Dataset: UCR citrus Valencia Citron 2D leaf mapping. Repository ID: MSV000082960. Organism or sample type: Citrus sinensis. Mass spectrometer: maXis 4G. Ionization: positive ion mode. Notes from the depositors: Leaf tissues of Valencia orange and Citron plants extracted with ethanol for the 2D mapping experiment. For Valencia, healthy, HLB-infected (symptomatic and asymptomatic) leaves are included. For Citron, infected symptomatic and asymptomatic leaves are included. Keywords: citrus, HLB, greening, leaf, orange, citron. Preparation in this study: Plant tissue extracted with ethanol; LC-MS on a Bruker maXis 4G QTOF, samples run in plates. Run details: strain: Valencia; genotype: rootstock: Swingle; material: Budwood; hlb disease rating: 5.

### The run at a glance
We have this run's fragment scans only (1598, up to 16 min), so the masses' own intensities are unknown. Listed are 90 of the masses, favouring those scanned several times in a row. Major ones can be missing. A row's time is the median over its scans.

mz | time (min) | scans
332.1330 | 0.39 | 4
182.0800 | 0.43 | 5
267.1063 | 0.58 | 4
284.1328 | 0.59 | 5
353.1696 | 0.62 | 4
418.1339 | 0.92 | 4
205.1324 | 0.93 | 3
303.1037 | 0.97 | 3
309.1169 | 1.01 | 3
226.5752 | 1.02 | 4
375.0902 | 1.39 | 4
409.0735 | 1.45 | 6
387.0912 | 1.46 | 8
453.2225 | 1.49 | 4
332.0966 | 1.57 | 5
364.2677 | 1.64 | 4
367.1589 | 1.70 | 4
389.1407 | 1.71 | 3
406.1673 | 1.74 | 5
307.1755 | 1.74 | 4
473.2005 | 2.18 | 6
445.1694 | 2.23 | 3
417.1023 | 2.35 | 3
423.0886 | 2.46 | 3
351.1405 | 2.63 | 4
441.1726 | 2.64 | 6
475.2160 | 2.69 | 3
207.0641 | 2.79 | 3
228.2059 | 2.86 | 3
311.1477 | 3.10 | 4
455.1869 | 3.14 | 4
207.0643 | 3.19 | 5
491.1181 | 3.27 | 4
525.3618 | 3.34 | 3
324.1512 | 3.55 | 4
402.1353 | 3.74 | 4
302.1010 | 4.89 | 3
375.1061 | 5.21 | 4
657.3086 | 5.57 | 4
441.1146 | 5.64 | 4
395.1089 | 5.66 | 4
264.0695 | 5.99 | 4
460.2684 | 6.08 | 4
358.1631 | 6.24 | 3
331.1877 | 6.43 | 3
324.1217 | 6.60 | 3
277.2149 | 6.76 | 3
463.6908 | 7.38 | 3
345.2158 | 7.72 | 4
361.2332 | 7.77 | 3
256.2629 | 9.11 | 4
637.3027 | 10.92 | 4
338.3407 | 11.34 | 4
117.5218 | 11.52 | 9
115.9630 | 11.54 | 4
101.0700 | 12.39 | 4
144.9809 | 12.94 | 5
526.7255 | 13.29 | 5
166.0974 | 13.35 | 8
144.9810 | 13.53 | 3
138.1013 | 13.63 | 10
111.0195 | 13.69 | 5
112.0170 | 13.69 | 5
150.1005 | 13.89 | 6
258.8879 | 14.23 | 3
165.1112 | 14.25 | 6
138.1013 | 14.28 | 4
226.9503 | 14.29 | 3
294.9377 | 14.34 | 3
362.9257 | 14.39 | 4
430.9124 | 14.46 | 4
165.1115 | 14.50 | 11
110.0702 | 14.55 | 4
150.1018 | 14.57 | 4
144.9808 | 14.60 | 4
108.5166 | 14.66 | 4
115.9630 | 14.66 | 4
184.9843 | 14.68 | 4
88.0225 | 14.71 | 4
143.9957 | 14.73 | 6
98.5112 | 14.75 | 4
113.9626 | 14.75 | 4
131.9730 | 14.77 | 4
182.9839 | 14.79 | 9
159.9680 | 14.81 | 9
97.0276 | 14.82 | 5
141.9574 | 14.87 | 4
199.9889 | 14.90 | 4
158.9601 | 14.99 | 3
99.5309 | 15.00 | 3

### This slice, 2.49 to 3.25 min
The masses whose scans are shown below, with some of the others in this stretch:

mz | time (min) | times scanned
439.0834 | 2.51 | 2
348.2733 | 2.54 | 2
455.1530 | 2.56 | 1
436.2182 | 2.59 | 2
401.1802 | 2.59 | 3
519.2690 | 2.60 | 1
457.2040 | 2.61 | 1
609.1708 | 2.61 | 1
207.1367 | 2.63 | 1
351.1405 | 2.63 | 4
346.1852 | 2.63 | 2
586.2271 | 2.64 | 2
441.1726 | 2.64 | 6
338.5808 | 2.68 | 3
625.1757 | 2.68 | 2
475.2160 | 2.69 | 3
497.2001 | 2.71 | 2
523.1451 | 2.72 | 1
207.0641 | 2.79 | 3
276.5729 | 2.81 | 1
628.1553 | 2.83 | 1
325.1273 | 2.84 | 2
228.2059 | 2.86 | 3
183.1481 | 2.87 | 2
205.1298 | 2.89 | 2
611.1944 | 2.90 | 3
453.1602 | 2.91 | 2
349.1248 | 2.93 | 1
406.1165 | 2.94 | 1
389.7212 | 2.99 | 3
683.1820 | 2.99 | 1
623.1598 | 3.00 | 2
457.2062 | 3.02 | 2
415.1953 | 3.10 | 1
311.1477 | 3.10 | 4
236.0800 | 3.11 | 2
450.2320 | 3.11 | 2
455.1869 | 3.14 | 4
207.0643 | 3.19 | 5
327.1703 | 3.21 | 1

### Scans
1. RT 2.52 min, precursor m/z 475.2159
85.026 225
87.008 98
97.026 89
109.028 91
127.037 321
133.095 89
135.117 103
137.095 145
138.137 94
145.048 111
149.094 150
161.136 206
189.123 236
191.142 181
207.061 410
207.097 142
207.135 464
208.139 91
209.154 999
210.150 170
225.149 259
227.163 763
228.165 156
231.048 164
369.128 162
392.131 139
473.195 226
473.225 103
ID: Likely formula C22H34O11 ([M+H]+, ion C22H35O11+).
Peak formulas, by exact mass:
- 231.048 C9H11O7+
- 227.163 C13H23O3+
- 209.154 C13H21O2+
- 207.135 C13H19O2+
- 191.142 C13H19O+
- 149.094 C10H13O+
- 145.048 C6H9O4+
- 137.095 C9H13O+
- 135.117 C10H15+
- 127.037 C6H7O3+
- 109.028 C6H5O2+
- 87.008 C3H3O3+

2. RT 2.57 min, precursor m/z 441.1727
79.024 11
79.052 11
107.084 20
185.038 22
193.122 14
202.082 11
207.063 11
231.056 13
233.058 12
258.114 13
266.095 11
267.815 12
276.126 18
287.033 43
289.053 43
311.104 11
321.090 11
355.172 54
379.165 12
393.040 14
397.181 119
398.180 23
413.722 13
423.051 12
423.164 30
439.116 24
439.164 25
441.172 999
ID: Tentative composition C19H30NaO10+. A better scan would help confirm this.
Peak formulas, by exact mass:
- 441.172 C19H30NaO10+ (precursor)
- 423.164 C19H28NaO9+ (loss of H2O)
- 397.181 C18H30NaO8+ (loss of CO2)
- 321.090 C14H18NaO7+ (loss of C5H12O3)
- 287.033 C9H12NaO9+ (loss of C10H18O)
- 233.058 C16H9O2+
- 193.122 C12H17O2+
- 107.084 C8H11+

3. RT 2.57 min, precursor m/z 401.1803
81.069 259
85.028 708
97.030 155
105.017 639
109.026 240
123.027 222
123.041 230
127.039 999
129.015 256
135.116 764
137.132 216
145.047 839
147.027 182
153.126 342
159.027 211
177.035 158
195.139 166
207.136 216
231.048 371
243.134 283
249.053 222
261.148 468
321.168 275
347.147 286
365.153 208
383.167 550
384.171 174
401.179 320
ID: Likely formula C19H28O9 ([M+H]+, ion C19H29O9+).
Peak formulas, by exact mass:
- 401.179 C19H29O9+ (precursor)
- 383.167 C19H27O8+ (loss of H2O)
- 365.153 C19H25O7+ (loss of 2 H2O)
- 347.147 C19H23O6+ (loss of 3 H2O)
- 321.168 C18H25O5+ (loss of CH4O4)
- 261.148 C16H21O3+ (loss of C3H8O6)
- 243.134 C16H19O2+
- 231.048 C9H11O7+ (loss of C10H18O2)
- 207.136 C13H19O2+ (loss of C6H10O7)
- 159.027 C6H7O5+
- 153.126 C10H17O+
- 147.027 C5H7O5+
- 145.047 C6H9O4+
- 137.132 C10H17+
- 135.116 C10H15+
- 127.039 C6H7O3+
- 123.027 C3H7O5+
- 109.026 C6H5O2+
- 105.017 C3H5O4+
- 85.028 C4H5O2+
- 81.069 C6H9+

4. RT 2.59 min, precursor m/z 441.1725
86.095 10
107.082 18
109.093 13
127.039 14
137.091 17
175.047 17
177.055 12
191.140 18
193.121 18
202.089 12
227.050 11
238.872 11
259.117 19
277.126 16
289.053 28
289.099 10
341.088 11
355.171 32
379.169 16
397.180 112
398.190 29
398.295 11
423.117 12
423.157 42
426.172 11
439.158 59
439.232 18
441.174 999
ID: Tentative composition C19H30NaO10+.
Peak formulas, by exact mass:
- 441.174 C19H30NaO10+ (precursor)
- 423.157 C19H28NaO9+ (loss of H2O)
- 397.180 C18H30NaO8+ (loss of CO2)
- 379.169 C18H28NaO7+ (loss of CH2O3)
- 355.171 C16H28NaO7+ (loss of C3H2O3)
- 259.117 C12H19O6+ (loss of C7H11NaO4)
- 227.050 C8H12NaO6+
- 193.121 C12H17O2+
- 177.055 C10H9O3+
- 137.091 C7H14NaO+
- 127.039 C6H7O3+

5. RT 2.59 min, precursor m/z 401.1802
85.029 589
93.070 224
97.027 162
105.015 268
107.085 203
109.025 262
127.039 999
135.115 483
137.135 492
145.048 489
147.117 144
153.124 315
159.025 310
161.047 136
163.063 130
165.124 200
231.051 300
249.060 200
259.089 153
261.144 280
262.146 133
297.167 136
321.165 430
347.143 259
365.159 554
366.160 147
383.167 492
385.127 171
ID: Tentative composition C19H29O9+.
Peak formulas, by exact mass:
- 383.167 C19H27O8+ (loss of H2O)
- 365.159 C19H25O7+ (loss of 2 H2O)
- 347.143 C19H23O6+ (loss of 3 H2O)
- 321.165 C18H25O5+ (loss of CH4O4)
- 297.167 C16H25O5+ (loss of C3H4O4)
- 261.144 C16H21O3+ (loss of C3H8O6)
- 249.060 C9H13O8+ (loss of C10H16O)
- 231.051 C9H11O7+ (loss of C10H18O2)
- 147.117 C11H15+
- 145.048 C6H9O4+
- 135.115 C10H15+
- 127.039 C6H7O3+
- 107.085 C8H11+
- 97.027 C5H5O2+
- 93.070 C7H9+
- 85.029 C4H5O2+

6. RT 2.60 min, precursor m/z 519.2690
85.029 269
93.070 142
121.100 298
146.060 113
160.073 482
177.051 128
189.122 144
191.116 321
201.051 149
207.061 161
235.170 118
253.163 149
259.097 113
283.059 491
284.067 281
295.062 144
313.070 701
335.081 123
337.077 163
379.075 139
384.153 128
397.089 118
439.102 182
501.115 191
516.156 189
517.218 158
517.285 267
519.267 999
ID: Low-mass fragments fit 93.070 C7H9+, 85.029 C4H5O2+.

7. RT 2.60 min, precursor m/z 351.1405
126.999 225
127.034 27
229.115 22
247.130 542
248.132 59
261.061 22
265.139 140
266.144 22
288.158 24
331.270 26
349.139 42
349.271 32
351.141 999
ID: Likely formula C16H24O7 ([M+Na]+, ion C16H24NaO7+). A better scan would help confirm this.
Peak formulas, by exact mass:
- 265.139 C13H22NaO4+ (loss of C3H2O3)
- 127.034 C4H8NaO3+
- 126.999 C3H4NaO4+

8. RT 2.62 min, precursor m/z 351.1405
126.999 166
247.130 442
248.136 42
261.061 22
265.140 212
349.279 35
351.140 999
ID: Likely formula C16H24O7 ([M+Na]+, ion C16H24NaO7+).
Peak formulas, by exact mass:
- 351.140 C16H24NaO7+ (precursor)
- 265.140 C13H22NaO4+ (loss of C3H2O3)
- 126.999 C3H4NaO4+

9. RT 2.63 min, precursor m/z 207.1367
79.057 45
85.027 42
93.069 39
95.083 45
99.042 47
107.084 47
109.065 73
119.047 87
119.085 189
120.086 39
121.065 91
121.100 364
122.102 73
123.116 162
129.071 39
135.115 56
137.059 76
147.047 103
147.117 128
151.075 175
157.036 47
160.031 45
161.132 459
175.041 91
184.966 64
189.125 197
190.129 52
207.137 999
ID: Composition C13H19O2+; not identified further.
Peak formulas, by exact mass:
- 207.137 C13H19O2+ (precursor)
- 189.125 C13H17O+ (loss of H2O)
- 161.132 C12H17+ (loss of CH2O2)
- 151.075 C9H11O2+ (loss of C4H8)
- 147.117 C11H15+ (loss of C2H4O2)
- 137.059 C8H9O2+ (loss of C5H10)
- 135.115 C10H15+ (loss of C3H4O2)
- 123.116 C9H15+ (loss of C4H4O2)
- 121.100 C9H13+ (loss of C4H6O2)
- 121.065 C8H9O+ (loss of C5H10O)
- 119.085 C9H11+ (loss of C4H8O2)
- 119.047 C8H7O+ (loss of C5H12O)
- 109.065 C7H9O+ (loss of C6H10O)
- 107.084 C8H11+ (loss of C5H8O2)
- 99.042 C5H7O2+ (loss of C8H12)
- 95.083 C7H11+ (loss of C6H8O2)
- 93.069 C7H9+ (loss of C6H10O2)
- 85.027 C4H5O2+ (loss of C9H14)

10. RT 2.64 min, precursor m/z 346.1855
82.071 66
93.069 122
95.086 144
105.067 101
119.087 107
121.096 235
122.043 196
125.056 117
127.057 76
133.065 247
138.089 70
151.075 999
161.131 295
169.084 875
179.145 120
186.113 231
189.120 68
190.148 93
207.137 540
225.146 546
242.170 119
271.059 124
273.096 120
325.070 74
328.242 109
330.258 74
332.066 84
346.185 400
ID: Appears at about the same time as scan 7, and together they fit one molecule, C16H24O7, as [M+Na]+ there and [M+NH4]+ here. So this ion is probably C16H28NO7+.
Peak formulas, by exact mass:
- 346.185 C16H28NO7+ (precursor)
- 273.096 C12H17O7+ (loss of C4H11N)
- 225.146 C13H21O3+ (loss of C3H7NO4)
- 207.137 C13H19O2+ (loss of C3H9NO5)
- 169.084 C9H13O3+ (loss of C7H15NO4)
- 161.131 C12H17+ (loss of C4H11NO7)
- 151.075 C9H11O2+ (loss of C7H17NO5)
- 138.089 C8H12NO+
- 133.065 C9H9O+
- 122.043 C3H8NO4+
- 95.086 C7H11+
- 93.069 C7H9+

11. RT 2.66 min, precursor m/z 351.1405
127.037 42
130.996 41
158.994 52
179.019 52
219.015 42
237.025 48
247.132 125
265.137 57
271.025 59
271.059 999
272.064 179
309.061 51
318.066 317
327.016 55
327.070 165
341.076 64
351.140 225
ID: Tentative composition C16H24NaO7+.

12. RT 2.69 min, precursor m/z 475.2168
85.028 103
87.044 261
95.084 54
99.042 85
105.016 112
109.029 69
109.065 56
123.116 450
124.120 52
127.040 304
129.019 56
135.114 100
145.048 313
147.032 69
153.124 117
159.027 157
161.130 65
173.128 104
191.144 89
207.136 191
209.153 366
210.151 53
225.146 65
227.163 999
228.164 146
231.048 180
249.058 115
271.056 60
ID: Likely formula C22H34O11 ([M+H]+, ion C22H35O11+).
Peak formulas, by exact mass:
- 249.058 C9H13O8+
- 231.048 C9H11O7+
- 227.163 C13H23O3+
- 225.146 C13H21O3+
- 209.153 C13H21O2+
- 207.136 C13H19O2+
- 191.144 C13H19O+
- 161.130 C12H17+
- 159.027 C6H7O5+
- 145.048 C6H9O4+
- 127.040 C6H7O3+
- 123.116 C9H15+
- 109.065 C7H9O+
- 109.029 C6H5O2+
- 99.042 C5H7O2+
- 95.084 C7H11+
- 87.044 C4H7O2+
- 85.028 C4H5O2+

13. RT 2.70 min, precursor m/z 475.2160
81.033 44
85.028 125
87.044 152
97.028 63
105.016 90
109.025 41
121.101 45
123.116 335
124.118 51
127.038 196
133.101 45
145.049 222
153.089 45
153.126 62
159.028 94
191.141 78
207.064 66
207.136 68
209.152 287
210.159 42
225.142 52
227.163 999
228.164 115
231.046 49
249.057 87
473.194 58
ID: Likely formula C22H34O11 ([M+H]+, ion C22H35O11+).
Peak formulas, by exact mass:
- 249.057 C9H13O8+
- 231.046 C9H11O7+
- 227.163 C13H23O3+
- 209.152 C13H21O2+
- 207.136 C13H19O2+
- 207.064 C11H11O4+
- 191.141 C13H19O+
- 159.028 C6H7O5+
- 153.126 C10H17O+
- 153.089 C9H13O2+
- 145.049 C6H9O4+
- 133.101 C10H13+
- 127.038 C6H7O3+
- 123.116 C9H15+
- 121.101 C9H13+
- 105.016 C3H5O4+
- 97.028 C5H5O2+
- 87.044 C4H7O2+
- 85.028 C4H5O2+
- 81.033 C5H5O+

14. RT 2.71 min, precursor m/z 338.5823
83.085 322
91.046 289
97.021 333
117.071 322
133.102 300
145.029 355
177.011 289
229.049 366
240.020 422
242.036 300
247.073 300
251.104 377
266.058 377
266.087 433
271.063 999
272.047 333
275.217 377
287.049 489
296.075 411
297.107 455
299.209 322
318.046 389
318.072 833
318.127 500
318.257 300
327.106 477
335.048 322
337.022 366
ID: Low-mass fragments fit 83.085 C6H11+.

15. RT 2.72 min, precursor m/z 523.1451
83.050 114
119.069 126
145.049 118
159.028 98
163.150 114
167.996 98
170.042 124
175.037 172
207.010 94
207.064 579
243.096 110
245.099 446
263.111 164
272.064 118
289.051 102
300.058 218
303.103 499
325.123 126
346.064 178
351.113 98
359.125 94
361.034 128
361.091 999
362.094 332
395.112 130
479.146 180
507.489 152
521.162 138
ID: Tentative composition C24H27O13+. Class: Flavonoids.
Peak formulas, by exact mass:
- 361.091 C18H17O8+ (loss of C6H10O5)
- 359.125 C23H19O4+
- 303.103 C13H19O8+
- 289.051 C11H13O9+
- 263.111 C11H19O7+
- 245.099 C11H17O6+
- 207.064 C11H11O4+
- 207.010 C6H7O8+
- 175.037 C10H7O3+
- 159.028 C6H7O5+
- 145.049 C6H9O4+
- 119.069 C5H11O3+
- 83.050 C5H7O+

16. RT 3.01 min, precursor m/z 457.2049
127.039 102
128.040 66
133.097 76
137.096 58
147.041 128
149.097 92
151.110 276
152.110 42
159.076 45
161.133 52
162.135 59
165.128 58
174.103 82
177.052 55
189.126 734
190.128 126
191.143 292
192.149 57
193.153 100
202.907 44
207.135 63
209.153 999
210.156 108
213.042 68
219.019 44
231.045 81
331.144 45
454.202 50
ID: Likely formula C22H32O10 ([M+H]+, ion C22H33O10+).
Peak formulas, by exact mass:
- 209.153 C13H21O2+
- 207.135 C13H19O2+
- 191.143 C13H19O+
- 189.126 C13H17O+
- 177.052 C10H9O3+
- 165.128 C11H17O+
- 151.110 C10H15O+
- 137.096 C9H13O+
- 127.039 C6H7O3+
Chance of each structure for C22H32O10 [M+H]+:
- CC1=CC(=O)CC(C)(C)C1C=CC(C)OC1OC(COC(=O)CC(=O)O)C(O)C(O)C1O (in silico): 0.19
- something else: 0.81

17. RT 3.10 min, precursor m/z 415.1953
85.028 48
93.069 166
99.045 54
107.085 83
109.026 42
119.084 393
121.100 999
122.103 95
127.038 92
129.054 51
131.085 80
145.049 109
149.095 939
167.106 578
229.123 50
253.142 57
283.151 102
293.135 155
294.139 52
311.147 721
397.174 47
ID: Composition C20H31O9+; not identified further.
Peak formulas, by exact mass:
- 311.147 C16H23O6+ (loss of C4H8O3)
- 293.135 C16H21O5+ (loss of C4H10O4)
- 283.151 C15H23O5+ (loss of C5H8O4)
- 253.142 C14H21O4+ (loss of C6H10O5)
- 167.106 C10H15O2+
- 149.095 C10H13O+
- 145.049 C6H9O4+
- 131.085 C10H11+
- 129.054 C6H9O3+
- 127.038 C6H7O3+
- 121.100 C9H13+
- 119.084 C9H11+
- 107.085 C8H11+
- 93.069 C7H9+
- 85.028 C4H5O2+

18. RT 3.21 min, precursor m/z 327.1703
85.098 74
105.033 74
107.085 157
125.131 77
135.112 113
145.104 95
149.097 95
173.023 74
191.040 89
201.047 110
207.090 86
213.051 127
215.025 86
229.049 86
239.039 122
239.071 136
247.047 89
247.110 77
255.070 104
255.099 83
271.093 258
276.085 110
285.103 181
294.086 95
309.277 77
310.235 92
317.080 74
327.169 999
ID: Low-mass fragments fit 125.131 C9H17+, 107.085 C8H11+.

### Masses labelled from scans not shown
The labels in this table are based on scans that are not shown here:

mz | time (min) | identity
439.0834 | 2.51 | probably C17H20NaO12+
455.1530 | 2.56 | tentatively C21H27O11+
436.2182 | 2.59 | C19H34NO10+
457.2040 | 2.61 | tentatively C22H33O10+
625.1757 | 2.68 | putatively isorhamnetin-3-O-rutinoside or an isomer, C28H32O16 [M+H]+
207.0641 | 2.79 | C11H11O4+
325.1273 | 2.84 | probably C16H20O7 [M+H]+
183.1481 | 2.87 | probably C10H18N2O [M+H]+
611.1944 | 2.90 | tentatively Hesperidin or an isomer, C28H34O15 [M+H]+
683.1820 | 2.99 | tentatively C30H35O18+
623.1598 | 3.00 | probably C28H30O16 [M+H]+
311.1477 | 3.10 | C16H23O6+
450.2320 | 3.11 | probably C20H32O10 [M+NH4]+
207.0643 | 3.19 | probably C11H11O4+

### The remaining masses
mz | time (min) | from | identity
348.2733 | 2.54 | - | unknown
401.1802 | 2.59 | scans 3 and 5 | probably C19H28O9 [M+H]+
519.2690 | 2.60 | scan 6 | unknown
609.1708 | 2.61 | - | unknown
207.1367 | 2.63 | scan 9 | C13H19O2+
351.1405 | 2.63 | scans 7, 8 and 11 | probably C16H24O7 [M+Na]+
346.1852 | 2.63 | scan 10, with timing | probably [M+NH4]+ of the molecule that gives 351.1405 (C16H24O7)
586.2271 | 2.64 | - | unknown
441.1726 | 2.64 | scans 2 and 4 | tentatively C19H30NaO10+
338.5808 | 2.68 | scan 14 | unknown
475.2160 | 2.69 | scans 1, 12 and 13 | probably C22H34O11 [M+H]+
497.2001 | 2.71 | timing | probably [M+Na]+ of the molecule that gives 475.2160 (C22H34O11)
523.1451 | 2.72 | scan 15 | tentatively C24H27O13+
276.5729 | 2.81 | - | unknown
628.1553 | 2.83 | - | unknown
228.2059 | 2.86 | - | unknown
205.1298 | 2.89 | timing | probably [M+Na]+ of the molecule that gives 183.1481 (C10H18N2O)
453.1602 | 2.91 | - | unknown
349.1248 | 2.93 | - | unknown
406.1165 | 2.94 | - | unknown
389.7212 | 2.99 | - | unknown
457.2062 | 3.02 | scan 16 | probably C22H32O10 [M+H]+
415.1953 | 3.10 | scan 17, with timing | probably [M+H-H2O]+ of the molecule that gives 450.2320 (C20H32O10)
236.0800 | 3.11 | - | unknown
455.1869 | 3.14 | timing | probably [M+Na]+ of the molecule that gives 450.2320 (C20H32O10)
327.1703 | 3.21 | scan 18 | unknown

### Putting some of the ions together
- At 2.63 min, 2 masses probably come from one molecule, C16H24O7: 351.1405 [M+Na]+ and 346.1852 [M+NH4]+.
- At 2.69 min, 2 masses probably come from one molecule, C22H34O11: 475.2160 [M+H]+ and 497.2001 [M+Na]+.
- At 2.87 min, 2 masses probably come from one molecule, C10H18N2O: 183.1481 [M+H]+ and 205.1298 [M+Na]+.
- At 3.11 min, 3 masses probably come from one molecule, C20H32O10: 450.2320 [M+NH4]+, 455.1869 [M+Na]+ and 415.1953 [M+H-H2O]+.